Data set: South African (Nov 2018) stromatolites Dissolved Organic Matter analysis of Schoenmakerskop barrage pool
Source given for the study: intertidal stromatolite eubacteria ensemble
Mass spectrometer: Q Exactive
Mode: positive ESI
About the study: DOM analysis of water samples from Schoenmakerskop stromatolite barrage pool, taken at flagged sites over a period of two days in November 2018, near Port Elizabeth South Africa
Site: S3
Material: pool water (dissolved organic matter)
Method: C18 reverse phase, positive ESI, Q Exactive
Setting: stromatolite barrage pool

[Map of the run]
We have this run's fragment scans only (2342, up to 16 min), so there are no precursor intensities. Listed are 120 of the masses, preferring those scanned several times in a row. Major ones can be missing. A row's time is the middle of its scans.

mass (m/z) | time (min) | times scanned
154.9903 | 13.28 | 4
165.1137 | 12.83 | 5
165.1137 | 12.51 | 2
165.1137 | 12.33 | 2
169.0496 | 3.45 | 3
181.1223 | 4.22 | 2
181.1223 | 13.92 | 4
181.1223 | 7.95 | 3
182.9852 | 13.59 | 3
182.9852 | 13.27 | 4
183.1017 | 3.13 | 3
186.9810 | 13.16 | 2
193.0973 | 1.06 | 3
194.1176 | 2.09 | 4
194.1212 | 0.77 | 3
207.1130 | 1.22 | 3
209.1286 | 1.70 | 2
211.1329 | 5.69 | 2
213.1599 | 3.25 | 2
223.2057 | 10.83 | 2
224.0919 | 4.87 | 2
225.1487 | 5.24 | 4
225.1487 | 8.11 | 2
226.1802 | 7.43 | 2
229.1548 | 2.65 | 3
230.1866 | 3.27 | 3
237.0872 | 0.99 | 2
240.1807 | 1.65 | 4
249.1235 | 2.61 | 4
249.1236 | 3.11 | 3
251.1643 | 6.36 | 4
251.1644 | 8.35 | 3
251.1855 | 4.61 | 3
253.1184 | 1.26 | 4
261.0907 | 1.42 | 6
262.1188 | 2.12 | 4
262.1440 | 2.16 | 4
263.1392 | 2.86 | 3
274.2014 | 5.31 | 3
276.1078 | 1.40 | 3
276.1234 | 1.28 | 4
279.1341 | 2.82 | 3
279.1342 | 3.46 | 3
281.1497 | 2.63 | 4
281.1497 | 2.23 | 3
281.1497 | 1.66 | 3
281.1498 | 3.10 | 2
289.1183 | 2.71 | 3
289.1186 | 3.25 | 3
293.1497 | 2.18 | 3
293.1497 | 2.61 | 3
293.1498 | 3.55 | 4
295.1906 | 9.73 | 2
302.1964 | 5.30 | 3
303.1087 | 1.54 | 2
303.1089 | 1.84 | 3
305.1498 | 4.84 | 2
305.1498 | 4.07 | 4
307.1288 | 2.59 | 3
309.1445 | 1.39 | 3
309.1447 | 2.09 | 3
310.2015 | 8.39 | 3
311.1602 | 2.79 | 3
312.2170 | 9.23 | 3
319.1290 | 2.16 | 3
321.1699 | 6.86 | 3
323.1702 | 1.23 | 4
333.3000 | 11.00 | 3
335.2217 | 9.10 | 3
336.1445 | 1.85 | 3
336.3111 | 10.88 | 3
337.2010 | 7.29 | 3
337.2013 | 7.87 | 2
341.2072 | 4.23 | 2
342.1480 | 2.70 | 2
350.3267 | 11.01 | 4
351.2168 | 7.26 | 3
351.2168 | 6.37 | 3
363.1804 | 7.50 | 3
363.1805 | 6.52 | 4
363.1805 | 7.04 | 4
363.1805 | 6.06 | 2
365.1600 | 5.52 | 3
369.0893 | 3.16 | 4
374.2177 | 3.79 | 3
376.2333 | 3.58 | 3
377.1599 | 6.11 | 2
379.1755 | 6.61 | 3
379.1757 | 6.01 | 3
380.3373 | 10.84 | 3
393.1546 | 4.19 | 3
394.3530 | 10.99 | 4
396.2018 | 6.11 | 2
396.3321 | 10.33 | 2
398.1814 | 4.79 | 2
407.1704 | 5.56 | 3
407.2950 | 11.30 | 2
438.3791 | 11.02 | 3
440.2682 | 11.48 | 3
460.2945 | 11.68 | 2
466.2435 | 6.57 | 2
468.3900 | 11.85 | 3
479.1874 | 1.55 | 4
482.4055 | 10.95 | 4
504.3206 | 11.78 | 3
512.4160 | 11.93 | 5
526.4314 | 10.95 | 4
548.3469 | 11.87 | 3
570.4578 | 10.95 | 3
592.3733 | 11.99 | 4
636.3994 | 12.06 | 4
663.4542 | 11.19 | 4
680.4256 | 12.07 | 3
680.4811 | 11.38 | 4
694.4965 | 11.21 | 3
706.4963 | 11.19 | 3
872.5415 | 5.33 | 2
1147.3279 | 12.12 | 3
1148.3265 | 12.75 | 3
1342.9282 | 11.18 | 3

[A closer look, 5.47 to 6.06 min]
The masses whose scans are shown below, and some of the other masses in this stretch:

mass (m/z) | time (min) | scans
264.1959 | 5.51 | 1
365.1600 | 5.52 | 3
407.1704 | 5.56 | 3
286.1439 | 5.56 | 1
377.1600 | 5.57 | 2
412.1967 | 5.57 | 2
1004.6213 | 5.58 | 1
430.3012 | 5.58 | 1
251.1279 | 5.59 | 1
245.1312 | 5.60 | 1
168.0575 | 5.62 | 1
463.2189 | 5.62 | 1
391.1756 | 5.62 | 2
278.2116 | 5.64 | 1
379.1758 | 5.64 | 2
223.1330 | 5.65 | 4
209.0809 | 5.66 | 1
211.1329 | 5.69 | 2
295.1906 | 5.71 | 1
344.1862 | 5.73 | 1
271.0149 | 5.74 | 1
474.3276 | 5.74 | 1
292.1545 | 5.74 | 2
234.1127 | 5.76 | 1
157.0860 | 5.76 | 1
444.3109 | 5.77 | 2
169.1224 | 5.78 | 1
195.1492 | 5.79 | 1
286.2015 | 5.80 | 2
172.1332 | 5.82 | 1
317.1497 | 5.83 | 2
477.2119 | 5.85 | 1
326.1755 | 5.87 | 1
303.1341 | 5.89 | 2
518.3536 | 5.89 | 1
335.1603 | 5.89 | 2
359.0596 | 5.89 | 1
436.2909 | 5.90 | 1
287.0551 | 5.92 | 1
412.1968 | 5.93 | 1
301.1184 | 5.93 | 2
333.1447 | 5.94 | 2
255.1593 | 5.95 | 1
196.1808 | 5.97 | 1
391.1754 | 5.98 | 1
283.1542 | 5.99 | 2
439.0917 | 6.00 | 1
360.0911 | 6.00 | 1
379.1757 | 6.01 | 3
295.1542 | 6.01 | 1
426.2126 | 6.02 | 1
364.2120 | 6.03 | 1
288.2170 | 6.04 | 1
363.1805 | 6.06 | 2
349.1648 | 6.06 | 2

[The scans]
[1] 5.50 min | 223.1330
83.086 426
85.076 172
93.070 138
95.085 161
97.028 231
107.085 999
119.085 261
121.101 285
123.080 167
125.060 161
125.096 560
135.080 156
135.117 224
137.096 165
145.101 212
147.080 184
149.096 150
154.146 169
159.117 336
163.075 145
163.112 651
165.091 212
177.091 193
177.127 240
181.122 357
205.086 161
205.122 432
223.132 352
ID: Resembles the [M+H-H2O]+ spectrum of 2-(6-hydroxy-6-methyloctyl)-2H-furan-5-one (CCC(C)(O)CCCCCC1C=CC(=O)O1, m/z 209.1536); the precursor differs by +O -H2. Ion formula C13H19O3+. Treat the relationship as a lead only.
Peak assignments:
  83.086 C6H11+
  93.070 C7H9+
  95.085 C7H11+
  97.028 C5H5O2+
  107.085 C8H11+
  119.085 C9H11+
  123.080 C8H11O+
  125.060 C7H9O2+
  125.096 C8H13O+
  135.080 C9H11O+
  135.117 C10H15+
  137.096 C9H13O+
  145.101 C11H13+
  147.080 C10H11O+
  149.096 C10H13O+
  163.075 C10H11O2+
  163.112 C11H15O+
  177.127 C12H17O+
  205.122 C13H17O2+
  223.132 C13H19O3+ precursor

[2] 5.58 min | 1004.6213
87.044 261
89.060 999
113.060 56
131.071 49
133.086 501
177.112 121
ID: Likely OCCOCCOCCOCCOCCOCCOCCOCCOCCOCCOCCOCCOCCOCCOCCOCCOCCOCCOCCOCCOCCOCCO (C44H90O23, [M+NH4]+). Confidence 0.75.
Candidates for C44H90O23 [M+NH4]+, with the chance of each:
  OCCOCCOCCOCCOCCOCCOCCOCCOCCOCCOCCOCCOCCOCCOCCOCCOCCOCCOCCOCCOCCOCCO (0.75)
  other (0.25)
Peak assignments:
  87.044 C4H7O2+
  89.060 C4H9O2+ (*CCOCCO)
  113.060 C6H9O2+
  131.071 C6H11O3+
  177.112 C8H17O4+ (*CCOCCOCCOCCO)

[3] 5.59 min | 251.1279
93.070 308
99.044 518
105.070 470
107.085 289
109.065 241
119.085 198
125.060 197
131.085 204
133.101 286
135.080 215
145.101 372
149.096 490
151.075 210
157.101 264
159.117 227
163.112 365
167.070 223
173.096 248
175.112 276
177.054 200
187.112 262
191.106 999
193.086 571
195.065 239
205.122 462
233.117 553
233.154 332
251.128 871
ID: The ion is C14H19O4+. Confidence 1.00.
Peak assignments:
  93.070 C7H9+
  99.044 C5H7O2+
  105.070 C8H9+
  107.085 C8H11+
  109.065 C7H9O+
  119.085 C9H11+
  125.060 C7H9O2+
  131.085 C10H11+
  135.080 C9H11O+
  145.101 C11H13+
  149.096 C10H13O+
  151.075 C9H11O2+
  157.101 C12H13+
  159.117 C12H15+
  163.112 C11H15O+
  167.070 C9H11O3+
  173.096 C12H13O+
  175.112 C12H15O+
  177.054 C10H9O3+
  187.112 C13H15O+
  191.106 C12H15O2+
  193.086 C11H13O3+
  195.065 C10H11O4+
  205.122 C13H17O2+
  233.117 C14H17O3+
  251.128 C14H19O4+ precursor

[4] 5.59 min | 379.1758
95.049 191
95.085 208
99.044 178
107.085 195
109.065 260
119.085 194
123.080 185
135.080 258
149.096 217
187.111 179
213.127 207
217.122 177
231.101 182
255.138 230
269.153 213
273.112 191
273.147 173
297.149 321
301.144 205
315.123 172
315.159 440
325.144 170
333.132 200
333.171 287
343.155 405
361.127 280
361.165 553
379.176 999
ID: Ion C20H27O7+, likely [M+H]+ of C20H26O7; structure open. Confidence 0.94.
Peak assignments:
  95.049 C6H7O+
  95.085 C7H11+
  99.044 C5H7O2+
  107.085 C8H11+
  109.065 C7H9O+
  119.085 C9H11+
  123.080 C8H11O+
  135.080 C9H11O+
  149.096 C10H13O+
  187.111 C13H15O+
  213.127 C15H17O+
  217.122 C14H17O2+
  231.101 C14H15O3+
  255.138 C17H19O2+
  269.153 C18H21O2+
  273.112 C16H17O4+
  297.149 C19H21O3+
  301.144 C18H21O4+
  315.123 C18H19O5+
  315.159 C19H23O4+
  325.144 C20H21O4+
  343.155 C20H23O5+
  361.165 C20H25O6+
  379.176 C20H27O7+ precursor

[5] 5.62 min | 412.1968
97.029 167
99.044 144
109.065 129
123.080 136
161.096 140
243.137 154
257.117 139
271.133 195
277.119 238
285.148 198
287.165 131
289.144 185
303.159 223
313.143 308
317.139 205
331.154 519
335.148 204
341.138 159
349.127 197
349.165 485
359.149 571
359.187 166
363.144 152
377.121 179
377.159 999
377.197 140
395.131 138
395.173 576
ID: Ion C20H30NO8+, likely [M+NH4]+ of C20H26O8; structure open. Confidence 0.94.
Peak assignments:
  97.029 C5H5O2+
  99.044 C5H7O2+
  109.065 C7H9O+
  123.080 C8H11O+
  161.096 C11H13O+
  243.137 C16H19O2+
  271.133 C17H19O3+
  285.148 C18H21O3+
  287.165 C18H23O3+
  289.144 C17H21O4+
  303.159 C18H23O4+
  313.143 C19H21O4+
  317.139 C18H21O5+
  331.154 C19H23O5+
  335.148 C18H23O6+
  341.138 C20H21O5+
  349.127 C18H21O7+
  349.165 C19H25O6+
  359.149 C20H23O6+
  363.144 C19H23O7+
  377.159 C20H25O7+

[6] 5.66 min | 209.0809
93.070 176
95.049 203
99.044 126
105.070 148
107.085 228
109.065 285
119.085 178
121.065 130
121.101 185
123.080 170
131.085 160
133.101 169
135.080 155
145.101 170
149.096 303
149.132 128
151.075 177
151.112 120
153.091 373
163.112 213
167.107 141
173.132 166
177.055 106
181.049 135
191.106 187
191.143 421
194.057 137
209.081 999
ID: The ion is C11H13O4+. Confidence 1.00.
Peak assignments:
  93.070 C7H9+
  95.049 C6H7O+
  99.044 C5H7O2+
  105.070 C8H9+
  107.085 C8H11+
  109.065 C7H9O+
  119.085 C9H11+
  121.065 C8H9O+
  123.080 C8H11O+
  131.085 C10H11+
  135.080 C9H11O+
  151.075 C9H11O2+
  153.091 C9H13O2+
  177.055 C10H9O3+
  181.049 C9H9O4+
  194.057 C10H10O4+•
  209.081 C11H13O4+ precursor

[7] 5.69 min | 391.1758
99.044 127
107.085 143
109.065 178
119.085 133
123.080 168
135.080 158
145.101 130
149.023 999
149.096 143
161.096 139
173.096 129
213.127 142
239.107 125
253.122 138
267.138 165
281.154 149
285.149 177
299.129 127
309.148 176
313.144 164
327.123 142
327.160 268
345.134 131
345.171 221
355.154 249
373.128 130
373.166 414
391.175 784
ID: Ion C21H27O7+, likely [M+H]+ of C21H26O7; structure open. Confidence 0.92. Class: Prenol lipids.
Peak assignments:
  99.044 C5H7O2+
  107.085 C8H11+
  109.065 C7H9O+
  119.085 C9H11+
  123.080 C8H11O+
  135.080 C9H11O+
  145.101 C11H13+
  149.023 C8H5O3+
  149.096 C10H13O+
  161.096 C11H13O+
  173.096 C12H13O+
  213.127 C15H17O+
  239.107 C16H15O2+
  253.122 C17H17O2+
  267.138 C18H19O2+
  281.154 C19H21O2+
  285.149 C18H21O3+
  299.129 C18H19O4+
  309.148 C20H21O3+
  313.144 C19H21O4+
  327.123 C19H19O5+
  327.160 C20H23O4+
  345.134 C19H21O6+
  355.154 C21H23O5+
  391.175 C21H27O7+ precursor

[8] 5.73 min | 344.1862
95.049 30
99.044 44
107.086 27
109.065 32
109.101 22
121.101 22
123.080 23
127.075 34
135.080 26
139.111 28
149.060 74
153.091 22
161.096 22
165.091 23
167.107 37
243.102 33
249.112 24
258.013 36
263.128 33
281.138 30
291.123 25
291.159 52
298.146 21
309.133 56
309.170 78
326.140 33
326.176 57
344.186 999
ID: Tentative composition C20H26NO4+. This ion alone may not settle the call. Confidence 0.67.
Peak assignments:
  95.049 C6H7O+
  99.044 C5H7O2+
  107.086 C8H11+
  109.065 C7H9O+
  109.101 C8H13+
  123.080 C8H11O+
  127.075 C7H11O2+
  135.080 C9H11O+
  139.111 C9H15O+
  149.060 C9H9O2+
  153.091 C9H13O2+
  161.096 C11H13O+
  165.091 C10H13O2+
  167.107 C10H15O2+
  243.102 C15H15O3+
  249.112 C14H17O4+
  263.128 C15H19O4+
  291.159 C17H23O4+
  326.176 C20H24NO3+
  344.186 C20H26NO4+ precursor

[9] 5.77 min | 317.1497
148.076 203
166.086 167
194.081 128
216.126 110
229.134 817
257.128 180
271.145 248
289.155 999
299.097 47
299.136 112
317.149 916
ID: Ion C17H21N2O4+, likely [M+H]+ of C17H20N2O4; structure open. Confidence 0.82.
Peak assignments:
  148.076 C9H10NO+
  166.086 C9H12NO2+
  194.081 C10H12NO3+
  216.126 C13H16N2O+•
  229.134 C14H17N2O+
  257.128 C15H17N2O2+
  271.145 C16H19N2O2+
  289.155 C16H21N2O3+
  317.149 C17H21N2O4+ precursor

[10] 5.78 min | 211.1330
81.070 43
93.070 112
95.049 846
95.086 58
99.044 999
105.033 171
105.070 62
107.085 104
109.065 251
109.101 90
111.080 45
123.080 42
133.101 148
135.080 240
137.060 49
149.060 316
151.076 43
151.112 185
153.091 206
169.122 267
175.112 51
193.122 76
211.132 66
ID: The ion is C12H19O3+. Confidence 1.00.
Peak assignments:
  81.070 C6H9+
  93.070 C7H9+
  95.049 C6H7O+
  95.086 C7H11+
  99.044 C5H7O2+
  105.033 C7H5O+
  105.070 C8H9+
  107.085 C8H11+
  109.065 C7H9O+
  109.101 C8H13+
  111.080 C7H11O+
  123.080 C8H11O+
  135.080 C9H11O+
  137.060 C8H9O2+
  149.060 C9H9O2+
  151.076 C9H11O2+
  151.112 C10H15O+
  153.091 C9H13O2+
  169.122 C10H17O2+
  175.112 C12H15O+
  193.122 C12H17O2+
  211.132 C12H19O3+ precursor

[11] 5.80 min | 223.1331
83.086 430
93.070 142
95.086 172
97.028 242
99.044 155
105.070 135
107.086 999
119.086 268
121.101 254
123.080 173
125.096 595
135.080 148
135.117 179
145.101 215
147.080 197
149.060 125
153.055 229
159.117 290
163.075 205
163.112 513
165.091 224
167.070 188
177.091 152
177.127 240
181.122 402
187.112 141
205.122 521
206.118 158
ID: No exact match. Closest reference: 2-(6-hydroxy-6-methyloctyl)-2H-furan-5-one, CCC(C)(O)CCCCCC1C=CC(=O)O1 ([M+H-H2O]+ 209.1536), shifted by +13.9793 (+O -H2). Ion formula C13H19O3+. The link is tentative.
Peak assignments:
  83.086 C6H11+
  93.070 C7H9+
  95.086 C7H11+
  97.028 C5H5O2+
  99.044 C5H7O2+
  105.070 C8H9+
  107.086 C8H11+
  119.086 C9H11+
  123.080 C8H11O+
  125.096 C8H13O+
  135.080 C9H11O+
  135.117 C10H15+
  145.101 C11H13+
  147.080 C10H11O+
  149.060 C9H9O2+
  153.055 C8H9O3+
  163.075 C10H11O2+
  163.112 C11H15O+
  167.070 C9H11O3+
  177.127 C12H17O+
  187.112 C13H15O+
  205.122 C13H17O2+

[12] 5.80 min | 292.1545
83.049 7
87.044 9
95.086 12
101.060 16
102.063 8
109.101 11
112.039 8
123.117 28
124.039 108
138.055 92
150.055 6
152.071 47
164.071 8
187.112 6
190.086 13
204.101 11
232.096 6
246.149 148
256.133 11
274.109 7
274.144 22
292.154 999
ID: Ion C16H22NO4+, likely [M+H]+ of C16H21NO4; structure open. Confidence 0.98.
Peak assignments:
  83.049 C5H7O+
  87.044 C4H7O2+
  95.086 C7H11+
  101.060 C5H9O2+
  109.101 C8H13+
  112.039 C5H6NO2+
  123.117 C9H15+
  124.039 C6H6NO2+
  138.055 C7H8NO2+
  150.055 C8H8NO2+
  152.071 C8H10NO2+
  164.071 C9H10NO2+
  187.112 C13H15O+
  190.086 C11H12NO2+
  204.101 C12H14NO2+
  232.096 C13H14NO3+
  246.149 C15H20NO2+
  256.133 C16H18NO2+
  274.144 C16H20NO3+
  292.154 C16H22NO4+ precursor

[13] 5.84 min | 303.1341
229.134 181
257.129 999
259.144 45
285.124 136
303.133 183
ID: The ion is C16H19N2O4+. Confidence 1.00.
Peak assignments:
  229.134 C14H17N2O+
  257.129 C15H17N2O2+
  259.144 C15H19N2O2+
  285.124 C16H17N2O3+
  303.133 C16H19N2O4+ precursor

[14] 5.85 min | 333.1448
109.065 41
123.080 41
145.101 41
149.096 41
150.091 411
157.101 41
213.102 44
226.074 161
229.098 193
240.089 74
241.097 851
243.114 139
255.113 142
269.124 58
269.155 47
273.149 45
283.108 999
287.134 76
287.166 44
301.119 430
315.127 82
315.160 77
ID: Ion C17H21N2O5+, likely [M+H]+ of C17H20N2O5; structure open. Confidence 0.94.
Peak assignments:
  109.065 C7H9O+
  123.080 C8H11O+
  145.101 C11H13+
  149.096 C10H13O+
  150.091 C9H12NO+
  157.101 C12H13+
  213.102 C13H13N2O+
  226.074 C13H10N2O2+•
  241.097 C14H13N2O2+
  255.113 C15H15N2O2+
  283.108 C16H15N2O3+
  301.119 C16H17N2O4+

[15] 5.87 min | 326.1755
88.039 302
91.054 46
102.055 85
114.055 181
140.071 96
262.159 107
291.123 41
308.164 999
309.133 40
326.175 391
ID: Ion C20H24NO3+, likely [M+H]+ of C20H23NO3; structure open. Confidence 0.99.
Candidates for C20H23NO3 [M+H]+, with the chance of each:
  O=C(O)CN1CCC(C(O)(c2ccccc2)c2ccccc2)CC1 (in silico) (0.17)
  other (0.83)
Peak assignments:
  88.039 C3H6NO2+
  91.054 C7H7+
  102.055 C4H8NO2+
  114.055 C5H8NO2+
  140.071 C7H10NO2+
  262.159 C19H20N+
  308.164 C20H22NO2+
  326.175 C20H24NO3+ precursor

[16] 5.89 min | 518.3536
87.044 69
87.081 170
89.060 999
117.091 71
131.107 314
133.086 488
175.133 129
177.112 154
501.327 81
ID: Ion C23H52NO11+, likely [M+NH4]+ of C23H48O11; structure open. Confidence 0.98.
Candidates for C23H48O11 [M+NH4]+, with the chance of each:
  CCCOCCOCCOCCOCCOCCOCCOCCOCCOCCOCCO (0.22)
  CC(C)OCCOCCOCCOCCOCCOCCOCCOCCOCCOCCO (0.18)
  other (0.60)
Peak assignments:
  87.044 C4H7O2+
  87.081 C5H11O+
  89.060 C4H9O2+
  117.091 C6H13O2+
  131.107 C7H15O2+
  175.133 C9H19O3+
  177.112 C8H17O4+
  501.327 C23H49O11+

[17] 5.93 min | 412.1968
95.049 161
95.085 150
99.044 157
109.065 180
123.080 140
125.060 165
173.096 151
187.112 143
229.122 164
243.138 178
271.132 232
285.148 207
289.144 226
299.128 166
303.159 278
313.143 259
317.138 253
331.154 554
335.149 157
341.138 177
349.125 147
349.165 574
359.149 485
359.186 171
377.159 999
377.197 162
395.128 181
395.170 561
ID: Ion C20H30NO8+, likely [M+NH4]+ of C20H26O8; structure open. Confidence 0.94.
Peak assignments:
  95.049 C6H7O+
  95.085 C7H11+
  99.044 C5H7O2+
  109.065 C7H9O+
  123.080 C8H11O+
  125.060 C7H9O2+
  173.096 C12H13O+
  187.112 C13H15O+
  229.122 C15H17O2+
  243.138 C16H19O2+
  271.132 C17H19O3+
  285.148 C18H21O3+
  289.144 C17H21O4+
  299.128 C18H19O4+
  303.159 C18H23O4+
  313.143 C19H21O4+
  317.138 C18H21O5+
  331.154 C19H23O5+
  335.149 C18H23O6+
  341.138 C20H21O5+
  349.165 C19H25O6+
  359.149 C20H23O6+
  377.159 C20H25O7+
  395.170 C20H27O8+

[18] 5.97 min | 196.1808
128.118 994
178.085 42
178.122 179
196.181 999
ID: Formula candidates: C11H22N3+ 0.32. Precursor loses C5H8 to 128.118. By mass alone: 128.118 C6H14N3+.

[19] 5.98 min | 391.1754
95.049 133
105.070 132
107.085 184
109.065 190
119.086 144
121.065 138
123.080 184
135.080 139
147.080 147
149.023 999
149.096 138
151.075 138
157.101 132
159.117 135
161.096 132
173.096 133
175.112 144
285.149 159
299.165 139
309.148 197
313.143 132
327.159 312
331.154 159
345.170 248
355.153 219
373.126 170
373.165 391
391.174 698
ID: The ion is C21H27O7+. Confidence 1.00.
Peak assignments:
  95.049 C6H7O+
  105.070 C8H9+
  107.085 C8H11+
  109.065 C7H9O+
  119.086 C9H11+
  121.065 C8H9O+
  123.080 C8H11O+
  135.080 C9H11O+
  147.080 C10H11O+
  149.023 C8H5O3+
  149.096 C10H13O+
  151.075 C9H11O2+
  157.101 C12H13+
  159.117 C12H15+
  161.096 C11H13O+
  173.096 C12H13O+
  175.112 C12H15O+
  285.149 C18H21O3+
  299.165 C19H23O3+
  309.148 C20H21O3+
  313.143 C19H21O4+
  327.159 C20H23O4+
  331.154 C19H23O5+
  345.170 C20H25O5+
  355.153 C21H23O5+
  373.165 C21H25O6+
  391.174 C21H27O7+ precursor

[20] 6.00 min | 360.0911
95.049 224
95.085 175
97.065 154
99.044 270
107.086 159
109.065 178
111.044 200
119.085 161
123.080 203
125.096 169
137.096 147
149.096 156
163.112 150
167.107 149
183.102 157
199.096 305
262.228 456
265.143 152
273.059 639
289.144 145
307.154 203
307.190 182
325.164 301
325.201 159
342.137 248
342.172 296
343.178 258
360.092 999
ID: Ion C18H16ClFN3O2+, likely [M+H]+ of C18H15ClFN3O2; structure open. This scan alone may not settle the call. Confidence 0.89.
Peak assignments:
  95.049 C6H7O+
  95.085 C7H11+
  97.065 C6H9O+
  99.044 C5H7O2+
  107.086 C8H11+
  109.065 C7H9O+
  111.044 C6H7O2+
  119.085 C9H11+
  123.080 C8H11O+
  125.096 C8H13O+
  137.096 C9H13O+
  149.096 C10H13O+
  273.059 C15H11ClFN2+
  360.092 C18H16ClFN3O2+ precursor

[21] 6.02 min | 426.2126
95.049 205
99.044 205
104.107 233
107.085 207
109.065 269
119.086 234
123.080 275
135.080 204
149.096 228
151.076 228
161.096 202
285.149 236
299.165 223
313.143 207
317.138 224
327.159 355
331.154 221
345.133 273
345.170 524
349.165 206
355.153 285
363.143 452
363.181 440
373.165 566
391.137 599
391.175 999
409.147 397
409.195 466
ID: The ion is C21H32NO8+. Confidence 1.00.
Peak assignments:
  95.049 C6H7O+
  99.044 C5H7O2+
  107.085 C8H11+
  109.065 C7H9O+
  119.086 C9H11+
  123.080 C8H11O+
  135.080 C9H11O+
  149.096 C10H13O+
  151.076 C9H11O2+
  161.096 C11H13O+
  285.149 C18H21O3+
  299.165 C19H23O3+
  313.143 C19H21O4+
  317.138 C18H21O5+
  327.159 C20H23O4+
  331.154 C19H23O5+
  345.133 C19H21O6+
  345.170 C20H25O5+
  349.165 C19H25O6+
  355.153 C21H23O5+
  363.143 C19H23O7+
  363.181 C20H27O6+
  373.165 C21H25O6+
  391.175 C21H27O7+

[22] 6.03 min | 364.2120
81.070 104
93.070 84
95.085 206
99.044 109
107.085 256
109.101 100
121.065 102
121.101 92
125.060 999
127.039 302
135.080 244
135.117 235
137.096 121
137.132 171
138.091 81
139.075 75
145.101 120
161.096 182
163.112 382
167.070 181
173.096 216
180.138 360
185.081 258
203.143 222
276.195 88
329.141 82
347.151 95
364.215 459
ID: The ion is C20H30NO5+. Confidence 0.98.
Peak assignments:
  81.070 C6H9+
  93.070 C7H9+
  95.085 C7H11+
  99.044 C5H7O2+
  107.085 C8H11+
  109.101 C8H13+
  121.065 C8H9O+
  125.060 C7H9O2+
  127.039 C6H7O3+
  135.080 C9H11O+
  135.117 C10H15+
  137.096 C9H13O+
  137.132 C10H17+
  138.091 C8H12NO+
  139.075 C8H11O2+
  145.101 C11H13+
  161.096 C11H13O+
  163.112 C11H15O+
  167.070 C9H11O3+
  173.096 C12H13O+
  180.138 C11H18NO+
  185.081 C9H13O4+
  203.143 C14H19O+
  276.195 C17H26NO2+
  364.215 C20H30NO5+ precursor

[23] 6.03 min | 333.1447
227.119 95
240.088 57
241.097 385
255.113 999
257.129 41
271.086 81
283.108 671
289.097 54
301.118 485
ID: Ion C17H21N2O5+, likely [M+H]+ of C17H20N2O5; structure open. Confidence 0.95.
Peak assignments:
  241.097 C14H13N2O2+
  255.113 C15H15N2O2+
  257.129 C15H17N2O2+
  283.108 C16H15N2O3+
  301.118 C16H17N2O4+

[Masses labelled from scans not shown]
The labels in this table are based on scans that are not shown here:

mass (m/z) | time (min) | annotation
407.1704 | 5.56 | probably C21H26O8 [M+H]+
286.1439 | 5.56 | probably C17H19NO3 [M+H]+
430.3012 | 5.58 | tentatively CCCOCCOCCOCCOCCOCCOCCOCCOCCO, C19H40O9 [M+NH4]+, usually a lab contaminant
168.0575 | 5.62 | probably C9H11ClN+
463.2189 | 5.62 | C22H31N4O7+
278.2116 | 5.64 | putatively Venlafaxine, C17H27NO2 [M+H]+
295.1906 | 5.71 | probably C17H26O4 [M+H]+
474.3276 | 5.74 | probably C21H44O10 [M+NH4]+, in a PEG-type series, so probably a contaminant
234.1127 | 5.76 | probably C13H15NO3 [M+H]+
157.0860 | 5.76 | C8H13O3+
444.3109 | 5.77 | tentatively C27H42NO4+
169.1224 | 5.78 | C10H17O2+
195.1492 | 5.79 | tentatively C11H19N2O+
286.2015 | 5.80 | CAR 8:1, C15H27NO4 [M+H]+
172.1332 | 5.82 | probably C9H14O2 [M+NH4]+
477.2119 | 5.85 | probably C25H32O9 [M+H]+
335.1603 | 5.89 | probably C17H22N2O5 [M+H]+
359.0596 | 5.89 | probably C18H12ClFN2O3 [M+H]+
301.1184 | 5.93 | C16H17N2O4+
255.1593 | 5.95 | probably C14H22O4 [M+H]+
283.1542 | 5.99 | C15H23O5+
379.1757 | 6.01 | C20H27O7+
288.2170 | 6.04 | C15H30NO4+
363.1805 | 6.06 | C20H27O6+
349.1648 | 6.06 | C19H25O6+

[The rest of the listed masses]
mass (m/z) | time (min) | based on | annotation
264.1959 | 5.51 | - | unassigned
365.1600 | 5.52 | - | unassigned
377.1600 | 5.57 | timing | probably [M+H-H2O]+ of the molecule that gives 412.1967 (C20H26O8)
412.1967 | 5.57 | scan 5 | probably C20H26O8 [M+NH4]+
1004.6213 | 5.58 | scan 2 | likely OCCOCCOCCOCCOCCOCCOCCOCCOCCOCCOCCOCCOCCOCCOCCOCCOCCOCCOCCOCCOCCOCCO, C44H90O23 [M+NH4]+, usually a lab contaminant
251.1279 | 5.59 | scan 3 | C14H19O4+
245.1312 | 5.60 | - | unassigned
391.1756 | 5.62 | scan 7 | probably C21H26O7 [M+H]+
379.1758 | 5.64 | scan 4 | probably C20H26O7 [M+H]+
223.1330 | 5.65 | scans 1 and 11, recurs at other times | C13H19O3+ (perhaps background, or a peak's tail)
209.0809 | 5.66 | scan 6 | C11H13O4+
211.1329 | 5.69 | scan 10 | C12H19O3+
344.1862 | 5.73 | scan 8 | tentatively C20H26NO4+
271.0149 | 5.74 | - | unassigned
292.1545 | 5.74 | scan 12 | probably C16H21NO4 [M+H]+
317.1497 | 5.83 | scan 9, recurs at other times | probably C17H20N2O4 [M+H]+ (perhaps background, or a peak's tail)
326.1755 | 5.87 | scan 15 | probably C20H23NO3 [M+H]+
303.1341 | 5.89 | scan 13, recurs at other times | C16H19N2O4+ (perhaps background, or a peak's tail)
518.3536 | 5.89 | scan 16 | probably C23H48O11 [M+NH4]+, in a PEG-type series, so probably a contaminant
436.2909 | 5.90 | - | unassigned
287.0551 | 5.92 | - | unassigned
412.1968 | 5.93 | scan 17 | probably C20H26O8 [M+NH4]+
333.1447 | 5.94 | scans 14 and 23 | probably C17H20N2O5 [M+H]+
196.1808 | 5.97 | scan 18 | unassigned
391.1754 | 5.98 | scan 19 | C21H27O7+
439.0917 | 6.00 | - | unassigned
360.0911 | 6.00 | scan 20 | probably C18H15ClFN3O2 [M+H]+
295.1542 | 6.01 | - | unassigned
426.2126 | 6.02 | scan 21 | C21H32NO8+
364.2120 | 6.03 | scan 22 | C20H30NO5+

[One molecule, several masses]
- At 5.57 min, 2 masses probably come from one molecule, C20H26O8: 412.1967 [M+NH4]+ and 377.1600 [M+H-H2O]+.